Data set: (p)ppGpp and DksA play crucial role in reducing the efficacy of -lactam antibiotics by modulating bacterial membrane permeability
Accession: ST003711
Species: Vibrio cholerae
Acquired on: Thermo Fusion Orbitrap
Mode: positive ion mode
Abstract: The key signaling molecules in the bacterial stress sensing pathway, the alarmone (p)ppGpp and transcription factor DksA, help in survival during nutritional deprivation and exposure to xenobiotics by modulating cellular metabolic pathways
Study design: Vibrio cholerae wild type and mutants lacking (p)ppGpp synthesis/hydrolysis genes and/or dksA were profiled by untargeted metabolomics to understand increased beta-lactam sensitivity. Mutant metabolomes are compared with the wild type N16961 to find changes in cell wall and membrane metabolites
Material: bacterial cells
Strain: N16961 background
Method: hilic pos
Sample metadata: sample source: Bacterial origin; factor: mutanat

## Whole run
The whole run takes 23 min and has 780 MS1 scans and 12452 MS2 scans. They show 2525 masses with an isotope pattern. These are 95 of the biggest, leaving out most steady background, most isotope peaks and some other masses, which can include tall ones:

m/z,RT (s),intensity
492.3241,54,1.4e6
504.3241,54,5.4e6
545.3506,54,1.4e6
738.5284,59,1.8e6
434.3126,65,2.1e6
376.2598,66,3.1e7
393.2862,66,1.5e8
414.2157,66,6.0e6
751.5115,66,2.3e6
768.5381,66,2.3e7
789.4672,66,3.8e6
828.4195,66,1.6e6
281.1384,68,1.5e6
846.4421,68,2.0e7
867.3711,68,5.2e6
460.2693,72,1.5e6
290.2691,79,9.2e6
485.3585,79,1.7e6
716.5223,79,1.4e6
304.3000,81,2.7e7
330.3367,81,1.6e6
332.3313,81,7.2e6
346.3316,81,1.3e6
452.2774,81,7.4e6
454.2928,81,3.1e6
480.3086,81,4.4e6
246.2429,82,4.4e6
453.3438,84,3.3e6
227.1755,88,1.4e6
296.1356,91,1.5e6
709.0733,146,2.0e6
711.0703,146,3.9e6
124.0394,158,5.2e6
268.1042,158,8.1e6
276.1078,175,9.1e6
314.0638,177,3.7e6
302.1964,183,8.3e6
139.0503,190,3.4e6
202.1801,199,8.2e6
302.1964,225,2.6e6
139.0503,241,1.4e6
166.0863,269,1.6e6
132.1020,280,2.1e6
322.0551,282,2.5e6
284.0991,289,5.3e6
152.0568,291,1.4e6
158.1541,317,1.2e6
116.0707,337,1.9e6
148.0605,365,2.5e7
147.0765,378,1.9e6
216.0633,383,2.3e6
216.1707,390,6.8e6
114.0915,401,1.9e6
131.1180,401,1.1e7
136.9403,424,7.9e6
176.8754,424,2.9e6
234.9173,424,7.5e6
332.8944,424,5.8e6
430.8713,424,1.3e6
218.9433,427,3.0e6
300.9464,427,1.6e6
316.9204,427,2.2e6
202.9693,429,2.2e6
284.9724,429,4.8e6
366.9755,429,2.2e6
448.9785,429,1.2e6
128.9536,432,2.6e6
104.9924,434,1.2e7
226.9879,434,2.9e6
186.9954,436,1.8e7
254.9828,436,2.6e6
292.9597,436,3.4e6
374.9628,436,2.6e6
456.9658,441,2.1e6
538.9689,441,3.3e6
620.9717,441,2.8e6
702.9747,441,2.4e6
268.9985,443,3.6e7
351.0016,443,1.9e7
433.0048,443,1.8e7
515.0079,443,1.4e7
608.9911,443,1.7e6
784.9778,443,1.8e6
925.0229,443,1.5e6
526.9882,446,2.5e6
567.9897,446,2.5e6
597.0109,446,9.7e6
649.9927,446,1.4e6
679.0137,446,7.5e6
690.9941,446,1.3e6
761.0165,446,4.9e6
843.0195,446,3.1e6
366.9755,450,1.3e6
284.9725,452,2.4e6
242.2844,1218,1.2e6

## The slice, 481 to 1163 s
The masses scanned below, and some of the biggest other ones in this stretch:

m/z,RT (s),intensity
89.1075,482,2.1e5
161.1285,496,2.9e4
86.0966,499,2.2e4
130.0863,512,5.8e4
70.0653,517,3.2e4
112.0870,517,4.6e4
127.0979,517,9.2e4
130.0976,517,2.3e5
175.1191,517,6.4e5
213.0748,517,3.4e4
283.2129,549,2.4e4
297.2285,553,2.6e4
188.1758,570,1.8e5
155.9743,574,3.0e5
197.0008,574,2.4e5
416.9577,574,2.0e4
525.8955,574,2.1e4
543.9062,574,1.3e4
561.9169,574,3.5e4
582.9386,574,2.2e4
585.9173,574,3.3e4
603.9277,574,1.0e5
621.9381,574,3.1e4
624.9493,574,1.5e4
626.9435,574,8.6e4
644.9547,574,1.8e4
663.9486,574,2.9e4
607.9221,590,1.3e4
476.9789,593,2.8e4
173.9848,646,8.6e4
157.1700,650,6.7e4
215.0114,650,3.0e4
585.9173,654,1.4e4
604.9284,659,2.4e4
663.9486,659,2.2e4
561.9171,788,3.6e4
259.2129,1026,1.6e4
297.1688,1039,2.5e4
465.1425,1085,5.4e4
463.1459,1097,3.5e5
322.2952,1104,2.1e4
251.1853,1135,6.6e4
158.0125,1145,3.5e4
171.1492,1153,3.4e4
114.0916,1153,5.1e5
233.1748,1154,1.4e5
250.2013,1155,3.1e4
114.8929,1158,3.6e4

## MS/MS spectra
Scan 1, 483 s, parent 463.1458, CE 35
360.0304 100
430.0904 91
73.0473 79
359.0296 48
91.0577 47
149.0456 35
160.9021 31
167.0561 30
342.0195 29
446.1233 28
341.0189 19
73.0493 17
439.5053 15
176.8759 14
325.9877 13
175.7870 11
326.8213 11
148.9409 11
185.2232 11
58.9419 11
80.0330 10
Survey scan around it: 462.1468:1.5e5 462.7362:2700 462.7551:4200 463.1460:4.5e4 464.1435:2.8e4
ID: Likely siloxane background ion. Confidence 0.95.

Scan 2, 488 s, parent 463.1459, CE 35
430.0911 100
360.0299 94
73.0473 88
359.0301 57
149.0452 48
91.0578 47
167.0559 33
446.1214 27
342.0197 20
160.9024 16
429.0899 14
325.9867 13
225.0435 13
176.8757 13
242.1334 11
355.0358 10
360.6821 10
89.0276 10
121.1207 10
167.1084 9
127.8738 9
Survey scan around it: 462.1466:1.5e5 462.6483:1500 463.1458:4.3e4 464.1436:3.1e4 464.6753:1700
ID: Likely siloxane background ion. Confidence 0.95.

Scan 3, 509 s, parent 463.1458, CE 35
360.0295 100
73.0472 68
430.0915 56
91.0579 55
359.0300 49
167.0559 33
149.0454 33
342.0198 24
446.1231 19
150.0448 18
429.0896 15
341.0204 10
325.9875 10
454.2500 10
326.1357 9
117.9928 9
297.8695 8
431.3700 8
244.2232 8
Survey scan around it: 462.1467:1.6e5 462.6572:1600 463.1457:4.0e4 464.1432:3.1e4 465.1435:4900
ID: Likely siloxane background ion. Confidence 0.95.

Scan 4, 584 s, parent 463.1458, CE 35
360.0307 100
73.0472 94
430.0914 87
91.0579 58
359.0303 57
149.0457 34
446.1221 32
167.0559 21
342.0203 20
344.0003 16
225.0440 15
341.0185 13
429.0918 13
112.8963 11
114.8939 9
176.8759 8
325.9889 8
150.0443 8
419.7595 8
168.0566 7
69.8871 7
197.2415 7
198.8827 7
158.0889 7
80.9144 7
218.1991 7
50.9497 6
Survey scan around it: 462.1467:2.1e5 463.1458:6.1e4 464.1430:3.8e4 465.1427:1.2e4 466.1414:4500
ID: Likely siloxane background ion. Confidence 0.95.

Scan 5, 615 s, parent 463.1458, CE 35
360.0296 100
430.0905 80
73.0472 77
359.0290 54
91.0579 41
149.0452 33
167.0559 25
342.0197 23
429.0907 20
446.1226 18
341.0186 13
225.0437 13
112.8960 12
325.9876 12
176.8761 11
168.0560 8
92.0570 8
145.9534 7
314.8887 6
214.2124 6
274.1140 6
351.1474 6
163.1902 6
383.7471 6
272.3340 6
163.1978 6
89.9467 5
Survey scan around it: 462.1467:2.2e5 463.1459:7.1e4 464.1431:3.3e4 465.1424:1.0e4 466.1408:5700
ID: Likely siloxane background ion. Confidence 0.95.

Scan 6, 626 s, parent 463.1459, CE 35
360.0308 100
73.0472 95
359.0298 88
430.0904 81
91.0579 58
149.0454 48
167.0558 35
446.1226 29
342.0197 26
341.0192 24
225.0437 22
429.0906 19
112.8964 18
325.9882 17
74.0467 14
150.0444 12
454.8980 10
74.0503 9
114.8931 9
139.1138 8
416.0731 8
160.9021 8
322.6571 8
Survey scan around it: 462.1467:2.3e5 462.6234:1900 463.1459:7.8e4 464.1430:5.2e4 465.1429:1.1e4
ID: Likely siloxane background ion. Confidence 0.95.

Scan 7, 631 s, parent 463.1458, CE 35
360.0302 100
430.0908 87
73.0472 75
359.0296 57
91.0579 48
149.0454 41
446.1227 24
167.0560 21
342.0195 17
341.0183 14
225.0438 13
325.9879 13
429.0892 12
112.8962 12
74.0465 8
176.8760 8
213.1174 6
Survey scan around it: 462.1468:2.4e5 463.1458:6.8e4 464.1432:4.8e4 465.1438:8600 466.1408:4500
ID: Likely siloxane background ion. Confidence 0.95.

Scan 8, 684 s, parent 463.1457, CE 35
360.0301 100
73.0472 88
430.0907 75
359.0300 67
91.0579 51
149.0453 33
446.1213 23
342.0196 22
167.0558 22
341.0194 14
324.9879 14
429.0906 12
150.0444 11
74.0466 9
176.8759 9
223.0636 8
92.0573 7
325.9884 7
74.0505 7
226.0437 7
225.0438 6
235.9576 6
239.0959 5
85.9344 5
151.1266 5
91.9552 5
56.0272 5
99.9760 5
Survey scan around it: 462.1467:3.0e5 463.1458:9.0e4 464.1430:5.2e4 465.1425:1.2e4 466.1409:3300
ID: Likely siloxane background ion. Confidence 0.95.

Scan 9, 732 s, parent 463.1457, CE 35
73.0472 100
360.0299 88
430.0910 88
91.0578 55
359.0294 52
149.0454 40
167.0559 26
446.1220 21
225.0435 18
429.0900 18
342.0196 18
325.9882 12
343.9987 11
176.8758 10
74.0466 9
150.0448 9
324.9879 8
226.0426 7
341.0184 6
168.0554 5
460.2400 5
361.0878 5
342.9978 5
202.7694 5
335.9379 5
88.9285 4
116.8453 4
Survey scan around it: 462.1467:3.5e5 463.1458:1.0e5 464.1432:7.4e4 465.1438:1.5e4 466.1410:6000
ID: Likely siloxane background ion. Confidence 0.95.

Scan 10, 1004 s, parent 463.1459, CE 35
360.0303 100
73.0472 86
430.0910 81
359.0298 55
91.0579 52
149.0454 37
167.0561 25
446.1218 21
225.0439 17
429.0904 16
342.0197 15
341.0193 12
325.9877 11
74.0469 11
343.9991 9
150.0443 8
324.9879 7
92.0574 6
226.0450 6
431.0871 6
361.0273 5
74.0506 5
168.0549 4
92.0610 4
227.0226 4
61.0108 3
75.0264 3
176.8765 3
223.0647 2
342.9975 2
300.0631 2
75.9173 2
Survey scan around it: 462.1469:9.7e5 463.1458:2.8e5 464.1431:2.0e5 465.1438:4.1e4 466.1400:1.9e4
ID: Likely siloxane background ion. Confidence 0.95.

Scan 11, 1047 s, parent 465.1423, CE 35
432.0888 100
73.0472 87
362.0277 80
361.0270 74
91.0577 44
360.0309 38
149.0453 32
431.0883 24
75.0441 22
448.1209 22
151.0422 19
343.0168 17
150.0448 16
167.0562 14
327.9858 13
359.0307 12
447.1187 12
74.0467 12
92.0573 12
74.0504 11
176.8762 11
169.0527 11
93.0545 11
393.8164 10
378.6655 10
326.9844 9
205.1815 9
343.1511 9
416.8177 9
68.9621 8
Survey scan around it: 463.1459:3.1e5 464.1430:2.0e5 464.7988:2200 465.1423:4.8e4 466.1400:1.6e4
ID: Likely metal adduct ion. Confidence 0.81.

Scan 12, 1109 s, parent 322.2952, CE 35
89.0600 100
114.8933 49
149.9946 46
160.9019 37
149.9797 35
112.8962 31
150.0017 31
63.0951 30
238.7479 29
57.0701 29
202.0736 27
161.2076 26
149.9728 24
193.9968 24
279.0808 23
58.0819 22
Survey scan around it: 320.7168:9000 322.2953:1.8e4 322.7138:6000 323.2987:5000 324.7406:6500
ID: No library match. No confident formula.

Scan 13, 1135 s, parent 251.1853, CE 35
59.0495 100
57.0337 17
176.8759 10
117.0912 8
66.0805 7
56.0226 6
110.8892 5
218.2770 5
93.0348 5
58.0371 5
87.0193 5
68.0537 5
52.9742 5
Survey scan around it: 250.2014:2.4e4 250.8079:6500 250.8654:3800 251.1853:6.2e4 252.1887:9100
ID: Best ion formula, uncertain: C12H27O5+. A better scan would help confirm this. Confidence 0.87.
Assigned peaks: 117.0912 = C6H13O2+ | 93.0348 = C6H5O+ | 59.0495 = C3H7O+ | 57.0337 = C3H5O+
Ranked candidates for C12H26O5 [M+H]+: 0.34 Tetrapropylene glycol, CC(O)COC(C)COC(C)COC(C)CO | 0.05 CC(O)COC(C)COCC(C)OCC(C)O | 0.61 something else

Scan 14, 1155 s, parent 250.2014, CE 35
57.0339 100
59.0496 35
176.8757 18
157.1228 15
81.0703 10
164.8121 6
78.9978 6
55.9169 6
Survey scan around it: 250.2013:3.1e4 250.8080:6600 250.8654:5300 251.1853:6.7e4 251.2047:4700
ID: Best ion formula, uncertain: C12H28NO4+. Confidence 0.67.
Assigned peaks: 157.1228 = C9H17O2+ | 81.0703 = C6H9+ | 59.0496 = C3H7O+ | 57.0339 = C3H5O+
Ranked candidates for C12H24O4 [M+NH4]+: 0.31 C=CCOCC(C)OCC(C)OCC(C)O | 0.05 2-[2-(2-prop-2-enoxypropoxy)propoxy]propan-1-ol, C=CCOC(C)COC(C)COC(C)CO | 0.64 something else

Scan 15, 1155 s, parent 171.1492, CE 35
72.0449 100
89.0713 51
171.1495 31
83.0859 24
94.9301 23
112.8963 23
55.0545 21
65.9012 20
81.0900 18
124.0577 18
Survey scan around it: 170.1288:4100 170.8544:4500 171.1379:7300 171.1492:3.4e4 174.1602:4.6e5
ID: Tentatively 3-Cyclohexyl-1,1-dimethylurea, CN(C)C(=O)NC1CCCCC1 (C9H18N2O, [M+H]+). Confidence 0.60.
Assigned peaks: 171.1495 = precursor | 89.0713 = C3H9N2O+ (C6H10 lost) | 83.0859 = C6H11+ (C3H8N2O lost) | 72.0449 = C3H6NO+ (C6H13N lost) | 55.0545 = C4H7+
Ranked candidates for C9H18N2O [M+H]+: 0.60 3-Cyclohexyl-1,1-dimethylurea, CN(C)C(=O)NC1CCCCC1 | 0.05 N,N,4,4,6-pentamethyl-5,6-dihydro-1,3-oxazin-2-amine, CC1CC(C)(C)N=C(N(C)C)O1 | 0.35 something else

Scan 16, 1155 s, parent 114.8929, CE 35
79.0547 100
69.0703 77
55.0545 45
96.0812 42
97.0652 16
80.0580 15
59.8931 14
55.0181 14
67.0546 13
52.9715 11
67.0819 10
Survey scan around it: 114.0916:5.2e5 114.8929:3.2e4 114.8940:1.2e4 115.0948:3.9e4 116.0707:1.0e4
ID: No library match. No confident formula. The spectrum may be mixed.

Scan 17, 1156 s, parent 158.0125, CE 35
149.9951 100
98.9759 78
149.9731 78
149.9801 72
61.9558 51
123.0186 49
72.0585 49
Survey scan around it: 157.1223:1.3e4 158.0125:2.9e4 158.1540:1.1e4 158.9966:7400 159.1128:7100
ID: Likely inorganic or metal-containing ion. Confidence 0.80.

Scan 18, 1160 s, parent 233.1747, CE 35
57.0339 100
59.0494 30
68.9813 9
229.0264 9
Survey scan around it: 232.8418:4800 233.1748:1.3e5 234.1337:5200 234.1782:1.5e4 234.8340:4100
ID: The ion is C12H25O4+. Confidence 0.95.
Assigned peaks: 59.0494 = C3H7O+ | 57.0339 = C3H5O+
Ranked candidates: 0.07 CC=COC(C)COCC(C)OCC(C)O as [M+H]+ (in silico) | 0.04 Tetrapropylene glycol, CC(O)COC(C)COC(C)COC(C)CO as [M+H-H2O]+ | 0.89 something else

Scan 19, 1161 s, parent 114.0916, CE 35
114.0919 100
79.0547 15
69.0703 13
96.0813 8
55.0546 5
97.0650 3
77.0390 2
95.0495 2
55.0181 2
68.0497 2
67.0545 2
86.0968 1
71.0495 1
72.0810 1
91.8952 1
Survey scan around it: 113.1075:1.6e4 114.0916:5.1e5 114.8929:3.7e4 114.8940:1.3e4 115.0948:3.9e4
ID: The ion is C6H12NO+. Confidence 1.00.
Assigned peaks: 114.0919 = precursor | 97.0650 = C6H9O+ (NH3 lost) | 96.0813 = C6H10N+ (H2O lost) | 86.0968 = C5H12N+ (CO lost) | 79.0547 = C6H7+ (H2O + NH3 lost) | 72.0810 = C4H10N+ (C2H2O lost) | 71.0495 = C4H7O+ (C2H5N lost) | 69.0703 = C5H9+ (CH3NO lost) | 68.0497 = C4H6N+ (C2H6O lost) | 67.0545 = C5H7+ (CH5NO lost) | 55.0546 = C4H7+ (C2H5NO lost) | 55.0181 = C3H3O+ (C3H9N lost)

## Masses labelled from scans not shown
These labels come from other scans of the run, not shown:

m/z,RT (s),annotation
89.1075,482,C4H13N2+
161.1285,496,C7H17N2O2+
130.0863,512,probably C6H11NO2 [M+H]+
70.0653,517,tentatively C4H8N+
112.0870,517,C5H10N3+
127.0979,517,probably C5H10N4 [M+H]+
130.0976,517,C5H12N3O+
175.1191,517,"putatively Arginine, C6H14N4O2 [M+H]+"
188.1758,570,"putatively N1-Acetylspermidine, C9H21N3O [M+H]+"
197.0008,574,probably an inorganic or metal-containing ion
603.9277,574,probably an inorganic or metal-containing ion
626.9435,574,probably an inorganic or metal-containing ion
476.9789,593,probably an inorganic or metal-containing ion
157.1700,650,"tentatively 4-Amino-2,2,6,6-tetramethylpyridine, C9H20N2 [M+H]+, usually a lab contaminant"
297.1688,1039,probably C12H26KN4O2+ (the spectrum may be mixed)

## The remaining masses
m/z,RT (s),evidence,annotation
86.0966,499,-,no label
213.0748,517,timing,probably [M+K]+ of the molecule that gives 175.1191 (putatively Arginine)
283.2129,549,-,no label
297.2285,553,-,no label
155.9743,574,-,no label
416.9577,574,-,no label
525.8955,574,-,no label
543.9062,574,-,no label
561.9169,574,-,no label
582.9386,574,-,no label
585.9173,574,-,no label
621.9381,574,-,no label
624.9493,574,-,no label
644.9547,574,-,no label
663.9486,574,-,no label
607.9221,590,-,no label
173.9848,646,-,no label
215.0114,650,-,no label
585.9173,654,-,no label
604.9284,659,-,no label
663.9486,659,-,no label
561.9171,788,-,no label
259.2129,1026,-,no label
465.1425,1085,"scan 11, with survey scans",probably an isotope peak of 462.1469
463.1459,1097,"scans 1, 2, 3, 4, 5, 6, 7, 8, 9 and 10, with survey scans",probably an isotope peak of 462.1469
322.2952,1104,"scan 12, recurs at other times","no label (perhaps background, or a peak's tail)"
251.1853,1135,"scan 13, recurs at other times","tentatively C12H27O5+ (perhaps background, or a peak's tail)"
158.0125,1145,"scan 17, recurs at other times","probably an inorganic or metal-containing ion (perhaps background, or a peak's tail)"
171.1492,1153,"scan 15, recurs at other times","tentatively 3-Cyclohexyl-1,1-dimethylurea, C9H18N2O [M+H]+ (perhaps background, or a peak's tail)"
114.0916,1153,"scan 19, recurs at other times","C6H12NO+ (perhaps background, or a peak's tail)"
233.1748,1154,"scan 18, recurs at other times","C12H25O4+ (perhaps background, or a peak's tail)"
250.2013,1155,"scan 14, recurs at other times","tentatively C12H28NO4+ (perhaps background, or a peak's tail)"
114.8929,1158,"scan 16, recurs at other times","no label (perhaps background, or a peak's tail)"

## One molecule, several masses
- At 517 s, 2 masses probably come from one molecule, putatively Arginine (C6H14N4O2): 175.1191 [M+H]+ and 213.0748 [M+K]+.